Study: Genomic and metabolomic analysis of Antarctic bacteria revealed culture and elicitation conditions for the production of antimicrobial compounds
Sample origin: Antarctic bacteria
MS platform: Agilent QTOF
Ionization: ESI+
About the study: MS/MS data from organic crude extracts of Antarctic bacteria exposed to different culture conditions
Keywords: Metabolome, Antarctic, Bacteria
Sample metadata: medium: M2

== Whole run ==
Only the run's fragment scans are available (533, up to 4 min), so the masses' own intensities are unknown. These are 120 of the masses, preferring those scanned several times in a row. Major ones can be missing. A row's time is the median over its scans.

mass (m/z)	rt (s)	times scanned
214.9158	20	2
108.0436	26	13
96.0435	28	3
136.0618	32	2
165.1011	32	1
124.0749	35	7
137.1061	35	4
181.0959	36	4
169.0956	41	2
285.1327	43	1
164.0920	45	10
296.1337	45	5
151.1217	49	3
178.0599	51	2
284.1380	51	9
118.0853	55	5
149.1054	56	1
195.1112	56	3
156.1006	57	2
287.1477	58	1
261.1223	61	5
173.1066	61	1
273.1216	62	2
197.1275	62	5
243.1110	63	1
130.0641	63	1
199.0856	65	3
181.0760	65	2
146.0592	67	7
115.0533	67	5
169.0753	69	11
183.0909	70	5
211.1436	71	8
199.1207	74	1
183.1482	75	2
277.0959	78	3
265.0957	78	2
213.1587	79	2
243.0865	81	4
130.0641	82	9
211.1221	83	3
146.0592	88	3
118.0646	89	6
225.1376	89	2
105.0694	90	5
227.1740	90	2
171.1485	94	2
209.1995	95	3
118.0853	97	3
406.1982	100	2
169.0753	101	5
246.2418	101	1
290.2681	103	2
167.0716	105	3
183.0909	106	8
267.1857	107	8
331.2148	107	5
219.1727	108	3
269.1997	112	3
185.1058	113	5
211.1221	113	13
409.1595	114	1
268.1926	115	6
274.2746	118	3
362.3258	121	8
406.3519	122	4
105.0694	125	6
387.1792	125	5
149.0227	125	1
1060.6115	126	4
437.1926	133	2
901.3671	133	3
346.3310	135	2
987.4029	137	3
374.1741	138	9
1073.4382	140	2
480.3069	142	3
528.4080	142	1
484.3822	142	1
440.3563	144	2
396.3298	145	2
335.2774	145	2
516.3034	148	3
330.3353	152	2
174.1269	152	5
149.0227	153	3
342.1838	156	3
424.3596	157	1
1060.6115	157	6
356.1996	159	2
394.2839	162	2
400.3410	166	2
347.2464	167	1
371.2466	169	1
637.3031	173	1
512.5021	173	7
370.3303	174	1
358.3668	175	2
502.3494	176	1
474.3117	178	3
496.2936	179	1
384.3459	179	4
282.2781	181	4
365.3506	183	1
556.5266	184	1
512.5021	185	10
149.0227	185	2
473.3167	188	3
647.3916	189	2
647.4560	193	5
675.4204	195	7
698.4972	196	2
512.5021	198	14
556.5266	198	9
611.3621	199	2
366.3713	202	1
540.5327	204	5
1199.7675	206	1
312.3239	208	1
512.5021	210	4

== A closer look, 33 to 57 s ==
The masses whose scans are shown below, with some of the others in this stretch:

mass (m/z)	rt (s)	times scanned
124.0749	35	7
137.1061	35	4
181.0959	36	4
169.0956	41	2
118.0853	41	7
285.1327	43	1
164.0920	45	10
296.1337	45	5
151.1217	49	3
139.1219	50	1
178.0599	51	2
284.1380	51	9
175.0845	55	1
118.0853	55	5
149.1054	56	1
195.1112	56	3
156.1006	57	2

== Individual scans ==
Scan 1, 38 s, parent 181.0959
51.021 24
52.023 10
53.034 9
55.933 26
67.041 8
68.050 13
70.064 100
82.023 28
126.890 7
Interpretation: Composition C9H13N2O2+; not identified further. A better scan would help confirm this. Confidence 0.97.
Peaks:
- 68.050 C4H6N+
- 70.064 C4H8N+

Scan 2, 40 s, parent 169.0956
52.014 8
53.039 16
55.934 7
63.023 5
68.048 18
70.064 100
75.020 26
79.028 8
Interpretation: Tentative composition C8H13N2O2+. Confidence 0.73.
Peaks:
- 53.039 C4H5+
- 63.023 C5H3+
- 68.048 C4H6N+
- 70.064 C4H8N+
- 79.028 C4H3N2+

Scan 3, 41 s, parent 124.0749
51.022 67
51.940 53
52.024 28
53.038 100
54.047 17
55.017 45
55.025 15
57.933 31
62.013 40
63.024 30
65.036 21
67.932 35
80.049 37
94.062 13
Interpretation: Likely formula C7H9NO ([M+H]+, ion C7H10NO+). Confidence 0.88.
Peaks:
- 51.022 C4H3+
- 53.038 C4H5+
- 55.017 C3H3O+
- 63.024 C5H3+
- 80.049 C5H6N+
Candidates for C7H9NO [M+H]+, with the chance of each:
- 4-amino-2-methylphenol, Cc1cc(N)ccc1O, p=0.16
- something else, p=0.84

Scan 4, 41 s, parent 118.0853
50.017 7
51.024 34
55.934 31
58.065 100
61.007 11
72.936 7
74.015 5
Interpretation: Tentative composition C5H12NO2+. Confidence 0.86.
Peaks:
- 51.024 C4H3+
- 58.065 C3H8N+

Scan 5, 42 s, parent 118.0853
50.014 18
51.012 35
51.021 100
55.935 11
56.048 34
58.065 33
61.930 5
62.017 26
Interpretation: Tentative composition C5H12NO2+. Confidence 0.64.
Peaks:
- 51.021 C4H3+
- 56.048 C3H6N+
- 58.065 C3H8N+

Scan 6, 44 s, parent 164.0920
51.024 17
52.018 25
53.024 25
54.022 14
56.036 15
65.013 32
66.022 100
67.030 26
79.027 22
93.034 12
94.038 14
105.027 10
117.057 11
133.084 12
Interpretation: Likely 6-dimethylaminopurine, CN(C)c1ncnc2nc[nH]c12 (C7H9N5, [M+H]+). Confidence 0.77.
Peaks:
- 51.024 C4H3+
- 52.018 C3H2N+
- 65.013 C3HN2+
- 67.030 C3H3N2+
- 94.038 C4H4N3+
Candidates for C7H9N5 [M+H]+, with the chance of each:
- 6-dimethylaminopurine, CN(C)c1ncnc2nc[nH]c12, p=0.77
- N,N-dimethylpurin-4-amine, CN(C)C12N=CN=CC1=NC=N2, p=0.05
- something else, p=0.18

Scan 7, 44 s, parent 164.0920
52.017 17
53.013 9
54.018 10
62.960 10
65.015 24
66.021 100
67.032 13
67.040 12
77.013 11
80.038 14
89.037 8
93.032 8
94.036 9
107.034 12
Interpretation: [M+H]+ of C7H9N5; best candidate, uncertain: 6-dimethylaminopurine, CN(C)c1ncnc2nc[nH]c12. Confidence 0.53.
Peaks:
- 52.017 C3H2N+
- 53.013 C2HN2+
- 65.015 C3HN2+
- 77.013 C4HN2+
- 107.034 C4H3N4+
Candidates for C7H9N5 [M+H]+, with the chance of each:
- 6-dimethylaminopurine, CN(C)c1ncnc2nc[nH]c12, p=0.53
- N,N-dimethylpurin-4-amine, CN(C)C12N=CN=CC1=NC=N2, p=0.03
- something else, p=0.44

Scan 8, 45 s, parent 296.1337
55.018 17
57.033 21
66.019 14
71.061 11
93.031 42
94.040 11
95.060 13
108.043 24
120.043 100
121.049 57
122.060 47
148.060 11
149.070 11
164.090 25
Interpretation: [M+H]+ of C12H17N5O4; best candidate, uncertain: N6,N6-Dimethyladenosine, CN(C)c1ncnc2c1ncn2C1OC(CO)C(O)C1O. A better scan would help confirm this. Confidence 0.70.
Peaks:
- 55.018 C3H3O+
- 57.033 C3H5O+
- 71.061 C3H7N2+
- 94.040 C4H4N3+
- 95.060 C5H7N2+
- 121.049 C4H9O4+
- 122.060 C7H8NO+
- 149.070 C8H9N2O+
- 164.090 C6H14NO4+
Candidates for C12H17N5O4 [M+H]+, with the chance of each:
- N6,N6-Dimethyladenosine, CN(C)c1ncnc2c1ncn2C1OC(CO)C(O)C1O, p=0.70
- CN(C)c1ncnc2c1cnn2C1OC(CO)C(O)C1O, p=0.03
- something else, p=0.27

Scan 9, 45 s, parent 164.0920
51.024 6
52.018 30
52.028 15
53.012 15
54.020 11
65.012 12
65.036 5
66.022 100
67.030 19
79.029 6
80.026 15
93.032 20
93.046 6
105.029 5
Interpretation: Likely 6-dimethylaminopurine, CN(C)c1ncnc2nc[nH]c12 (C7H9N5, [M+H]+). Confidence 0.84.
Peaks:
- 51.024 C4H3+
- 52.018 C3H2N+
- 53.012 C2HN2+
- 65.012 C3HN2+
- 67.030 C3H3N2+
- 79.029 C4H3N2+
- 93.046 C5H5N2+
Candidates for C7H9N5 [M+H]+, with the chance of each:
- 6-dimethylaminopurine, CN(C)c1ncnc2nc[nH]c12, p=0.84
- something else, p=0.16

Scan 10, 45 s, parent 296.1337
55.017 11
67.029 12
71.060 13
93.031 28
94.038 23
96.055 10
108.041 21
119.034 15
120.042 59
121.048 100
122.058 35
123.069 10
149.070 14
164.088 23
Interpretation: Likely N6,N6-Dimethyladenosine, CN(C)c1ncnc2c1ncn2C1OC(CO)C(O)C1O (C12H17N5O4, [M+H]+). Confidence 0.75.
Peaks:
- 67.029 C3H3N2+
- 71.060 C3H7N2+
- 94.038 C4H4N3+
- 96.055 C4H6N3+
- 149.070 C8H9N2O+
Candidates for C12H17N5O4 [M+H]+, with the chance of each:
- N6,N6-Dimethyladenosine, CN(C)c1ncnc2c1ncn2C1OC(CO)C(O)C1O, p=0.75
- something else, p=0.25

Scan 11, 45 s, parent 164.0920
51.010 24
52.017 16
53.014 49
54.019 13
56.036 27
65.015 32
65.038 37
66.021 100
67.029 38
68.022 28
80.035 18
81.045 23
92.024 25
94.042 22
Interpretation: Likely 6-dimethylaminopurine, CN(C)c1ncnc2nc[nH]c12 (C7H9N5, [M+H]+). Confidence 0.83.
Peaks:
- 52.017 C3H2N+
- 53.014 C2HN2+
- 67.029 C3H3N2+
- 81.045 C4H5N2+
- 92.024 C4H2N3+
Candidates for C7H9N5 [M+H]+, with the chance of each:
- 6-dimethylaminopurine, CN(C)c1ncnc2nc[nH]c12, p=0.83
- something else, p=0.17

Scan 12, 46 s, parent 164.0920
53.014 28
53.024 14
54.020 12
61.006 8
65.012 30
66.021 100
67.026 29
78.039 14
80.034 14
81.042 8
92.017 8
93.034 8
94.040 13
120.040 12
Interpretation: Likely 6-dimethylaminopurine, CN(C)c1ncnc2nc[nH]c12 (C7H9N5, [M+H]+). Confidence 0.84.
Peaks:
- 53.014 C2HN2+
- 65.012 C3HN2+
- 94.040 C4H4N3+
Candidates for C7H9N5 [M+H]+, with the chance of each:
- 6-dimethylaminopurine, CN(C)c1ncnc2nc[nH]c12, p=0.84
- something else, p=0.16

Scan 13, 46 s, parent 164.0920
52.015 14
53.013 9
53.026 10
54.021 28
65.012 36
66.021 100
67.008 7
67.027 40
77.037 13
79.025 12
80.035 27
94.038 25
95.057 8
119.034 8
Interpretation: Likely 6-dimethylaminopurine, CN(C)c1ncnc2nc[nH]c12 (C7H9N5, [M+H]+). Confidence 0.87.
Peaks:
- 53.013 C2HN2+
- 65.012 C3HN2+
- 94.038 C4H4N3+
- 119.034 C5H3N4+
Candidates for C7H9N5 [M+H]+, with the chance of each:
- 6-dimethylaminopurine, CN(C)c1ncnc2nc[nH]c12, p=0.87
- something else, p=0.13

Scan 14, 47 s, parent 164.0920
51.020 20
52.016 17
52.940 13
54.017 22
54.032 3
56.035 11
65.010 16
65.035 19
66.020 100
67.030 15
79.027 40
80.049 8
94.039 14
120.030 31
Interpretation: [M+H]+ of C7H9N5; best candidate, uncertain: 6-dimethylaminopurine, CN(C)c1ncnc2nc[nH]c12. A better scan would help confirm this. Confidence 0.51.
Peaks:
- 67.030 C3H3N2+
- 80.049 C5H6N+
- 94.039 C4H4N3+
Candidates for C7H9N5 [M+H]+, with the chance of each:
- 6-dimethylaminopurine, CN(C)c1ncnc2nc[nH]c12, p=0.51
- N,N-dimethylpurin-4-amine, CN(C)C12N=CN=CC1=NC=N2, p=0.03
- something else, p=0.46

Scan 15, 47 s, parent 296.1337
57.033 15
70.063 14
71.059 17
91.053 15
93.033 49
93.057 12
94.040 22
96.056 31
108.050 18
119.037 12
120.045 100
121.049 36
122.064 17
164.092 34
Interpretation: Likely N6,N6-Dimethyladenosine, CN(C)c1ncnc2c1ncn2C1OC(CO)C(O)C1O (C12H17N5O4, [M+H]+). Confidence 0.79.
Peaks:
- 57.033 C3H5O+
- 71.059 C3H7N2+
- 91.053 C7H7+
- 93.033 C6H5O+
- 94.040 C4H4N3+
- 96.056 C4H6N3+
- 120.045 C7H6NO+
Candidates for C12H17N5O4 [M+H]+, with the chance of each:
- N6,N6-Dimethyladenosine, CN(C)c1ncnc2c1ncn2C1OC(CO)C(O)C1O, p=0.79
- something else, p=0.21

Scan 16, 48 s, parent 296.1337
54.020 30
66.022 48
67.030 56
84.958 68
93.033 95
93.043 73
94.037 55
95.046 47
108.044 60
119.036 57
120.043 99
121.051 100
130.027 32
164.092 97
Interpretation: Likely N6,N6-Dimethyladenosine, CN(C)c1ncnc2c1ncn2C1OC(CO)C(O)C1O (C12H17N5O4, [M+H]+). Confidence 0.79.
Peaks:
- 67.030 C3H3N2+
- 93.033 C6H5O+
- 93.043 C5H5N2+
- 108.044 C6H6NO+
- 119.036 C5H3N4+
- 120.043 C7H6NO+
- 164.092 C7H10N5+
Candidates for C12H17N5O4 [M+H]+, with the chance of each:
- N6,N6-Dimethyladenosine, CN(C)c1ncnc2c1ncn2C1OC(CO)C(O)C1O, p=0.79
- something else, p=0.21

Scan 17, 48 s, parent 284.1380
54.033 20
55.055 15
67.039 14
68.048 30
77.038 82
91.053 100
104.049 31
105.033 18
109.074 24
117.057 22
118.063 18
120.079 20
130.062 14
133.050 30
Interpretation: Likely formula C16H17N3O2 ([M+H]+, ion C16H18N3O2+). Confidence 0.79.
Peaks:
- 54.033 C3H4N+
- 55.055 C4H7+
- 68.048 C4H6N+
- 77.038 C6H5+
- 91.053 C7H7+
- 104.049 C7H6N+
- 105.033 C7H5O+
- 120.079 C8H10N+
- 130.062 C4H8N3O2+

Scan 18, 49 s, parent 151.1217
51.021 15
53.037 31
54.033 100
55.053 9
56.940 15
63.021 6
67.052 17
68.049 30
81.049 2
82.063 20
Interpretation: Likely formula C9H14N2 ([M+H]+, ion C9H15N2+). Confidence 0.88.
Peaks:
- 53.037 C4H5+
- 54.033 C3H4N+
- 55.053 C4H7+
- 68.049 C4H6N+
Candidates for C9H14N2 [M+H]+, with the chance of each:
- N#CCCN1CC=CCCC1 (in silico), p=0.05
- N#CCN1CC=CCCCC1 (in silico), p=0.04
- N#CCCCCN1C=CCC1 (in silico), p=0.04
- something else, p=0.87

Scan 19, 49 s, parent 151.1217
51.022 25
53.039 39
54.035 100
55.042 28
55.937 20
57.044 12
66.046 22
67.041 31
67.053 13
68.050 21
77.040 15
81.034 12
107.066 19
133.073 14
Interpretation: Tentative composition C9H15N2+. Confidence 0.61.
Peaks:
- 51.022 C4H3+
- 53.039 C4H5+
- 54.035 C3H4N+
- 57.044 C2H5N2+
- 67.053 C5H7+
- 68.050 C4H6N+
Candidates for C9H14N2 [M+H]+, with the chance of each:
- 3-propyl-4,5,6,6a-tetrahydrocyclopenta[c]pyrazole, CCCC1=C2CCCC2N=N1, p=0.06
- 3-(3-aminocyclohexyl)prop-2-enenitrile, N#CC=CC1CCCC(N)C1, p=0.04
- N#CCCCCN1C=CCC1 (in silico), p=0.03
- something else, p=0.87

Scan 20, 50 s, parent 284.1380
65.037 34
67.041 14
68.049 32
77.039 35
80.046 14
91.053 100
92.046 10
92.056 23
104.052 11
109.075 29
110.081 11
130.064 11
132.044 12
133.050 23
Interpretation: Likely formula C16H17N3O2 ([M+H]+, ion C16H18N3O2+). Confidence 0.78.
Peaks:
- 65.037 C5H5+
- 68.049 C4H6N+
- 77.039 C6H5+
- 91.053 C7H7+
- 109.075 C6H9N2+
- 130.064 C9H8N+
- 132.044 C8H6NO+

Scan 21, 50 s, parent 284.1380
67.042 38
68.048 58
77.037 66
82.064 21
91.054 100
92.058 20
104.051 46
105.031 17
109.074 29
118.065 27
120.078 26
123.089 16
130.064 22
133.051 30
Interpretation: Likely formula C16H17N3O2 ([M+H]+, ion C16H18N3O2+). Confidence 0.78.
Peaks:
- 68.048 C4H6N+
- 77.037 C6H5+
- 82.064 C5H8N+
- 91.054 C7H7+
- 118.065 C8H8N+
- 120.078 C3H10N3O2+
- 130.064 C9H8N+

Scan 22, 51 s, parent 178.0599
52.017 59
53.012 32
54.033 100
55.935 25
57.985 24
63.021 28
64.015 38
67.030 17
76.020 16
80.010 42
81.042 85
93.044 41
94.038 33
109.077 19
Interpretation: Likely formula C8H7N3O2 ([M+H]+, ion C8H8N3O2+). Much of the strong signal is not assigned to this ion.

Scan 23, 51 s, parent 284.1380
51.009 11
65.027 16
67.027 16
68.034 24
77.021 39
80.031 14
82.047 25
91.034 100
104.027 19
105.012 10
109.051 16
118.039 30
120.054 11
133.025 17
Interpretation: Composition C16H18N3O2+; not identified further. A better scan would help confirm this. Much of the strong signal is not assigned to this ion.

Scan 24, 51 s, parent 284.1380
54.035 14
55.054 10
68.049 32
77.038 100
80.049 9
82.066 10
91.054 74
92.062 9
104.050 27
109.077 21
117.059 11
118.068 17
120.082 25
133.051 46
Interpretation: Likely formula C16H17N3O2 ([M+H]+, ion C16H18N3O2+). Confidence 0.79.
Peaks:
- 54.035 C3H4N+
- 55.054 C4H7+
- 68.049 C4H6N+
- 77.038 C6H5+
- 80.049 C5H6N+
- 82.066 C5H8N+
- 91.054 C7H7+
- 104.050 C7H6N+
- 109.077 C6H9N2+

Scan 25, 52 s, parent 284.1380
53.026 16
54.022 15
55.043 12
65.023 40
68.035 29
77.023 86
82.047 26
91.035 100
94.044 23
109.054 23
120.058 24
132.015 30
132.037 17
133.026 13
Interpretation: Composition C16H18N3O2+; not identified further. A better scan would help confirm this. Much of the strong signal is not assigned to this ion.

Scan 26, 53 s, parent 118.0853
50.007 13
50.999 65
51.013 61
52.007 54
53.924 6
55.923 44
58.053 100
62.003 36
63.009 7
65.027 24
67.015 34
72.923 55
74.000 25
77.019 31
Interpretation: Composition C5H12NO2+; not identified further. A better scan would help confirm this. Much of the strong signal is not assigned to this ion.

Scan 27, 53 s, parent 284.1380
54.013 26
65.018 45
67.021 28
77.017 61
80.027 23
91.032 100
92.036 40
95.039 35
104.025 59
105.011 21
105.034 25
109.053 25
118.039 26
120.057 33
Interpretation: Composition C16H18N3O2+; not identified further. A better scan would help confirm this. Much of the strong signal is not assigned to this ion.

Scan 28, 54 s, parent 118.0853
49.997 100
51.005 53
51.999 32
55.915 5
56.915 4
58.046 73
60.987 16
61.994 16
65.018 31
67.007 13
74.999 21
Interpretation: Composition C5H12NO2+; not identified further. A better scan would help confirm this. Much of the strong signal is not assigned to this ion.

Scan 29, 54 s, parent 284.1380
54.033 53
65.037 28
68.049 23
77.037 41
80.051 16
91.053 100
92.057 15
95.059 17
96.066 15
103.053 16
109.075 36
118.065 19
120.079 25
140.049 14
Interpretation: Likely formula C16H17N3O2 ([M+H]+, ion C16H18N3O2+). Confidence 0.76.
Peaks:
- 54.033 C3H4N+
- 65.037 C5H5+
- 68.049 C4H6N+
- 77.037 C6H5+
- 91.053 C7H7+
- 95.059 C5H7N2+
- 103.053 C8H7+
- 109.075 C6H9N2+
- 118.065 C8H8N+
- 120.079 C8H10N+
- 140.049 C10H6N+

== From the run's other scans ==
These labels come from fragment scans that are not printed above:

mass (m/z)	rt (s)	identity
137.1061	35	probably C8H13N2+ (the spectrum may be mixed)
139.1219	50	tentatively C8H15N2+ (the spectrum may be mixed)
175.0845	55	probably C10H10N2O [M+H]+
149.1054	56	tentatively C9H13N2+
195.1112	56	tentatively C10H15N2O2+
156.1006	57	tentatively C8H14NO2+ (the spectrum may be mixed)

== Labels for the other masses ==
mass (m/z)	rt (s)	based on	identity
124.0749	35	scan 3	probably C7H9NO [M+H]+
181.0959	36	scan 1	probably C9H13N2O2+
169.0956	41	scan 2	tentatively C8H13N2O2+
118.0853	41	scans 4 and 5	tentatively C5H12NO2+
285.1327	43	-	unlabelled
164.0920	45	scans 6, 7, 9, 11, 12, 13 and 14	likely 6-dimethylaminopurine, C7H9N5 [M+H]+
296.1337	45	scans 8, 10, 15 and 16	likely N6,N6-Dimethyladenosine, C12H17N5O4 [M+H]+
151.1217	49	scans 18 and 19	probably C9H14N2 [M+H]+
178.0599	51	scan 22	probably C8H7N3O2 [M+H]+ (the spectrum may be mixed)
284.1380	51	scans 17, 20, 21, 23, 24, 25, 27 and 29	probably C16H17N3O2 [M+H]+
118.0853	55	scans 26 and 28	probably C5H12NO2+ (the spectrum may be mixed)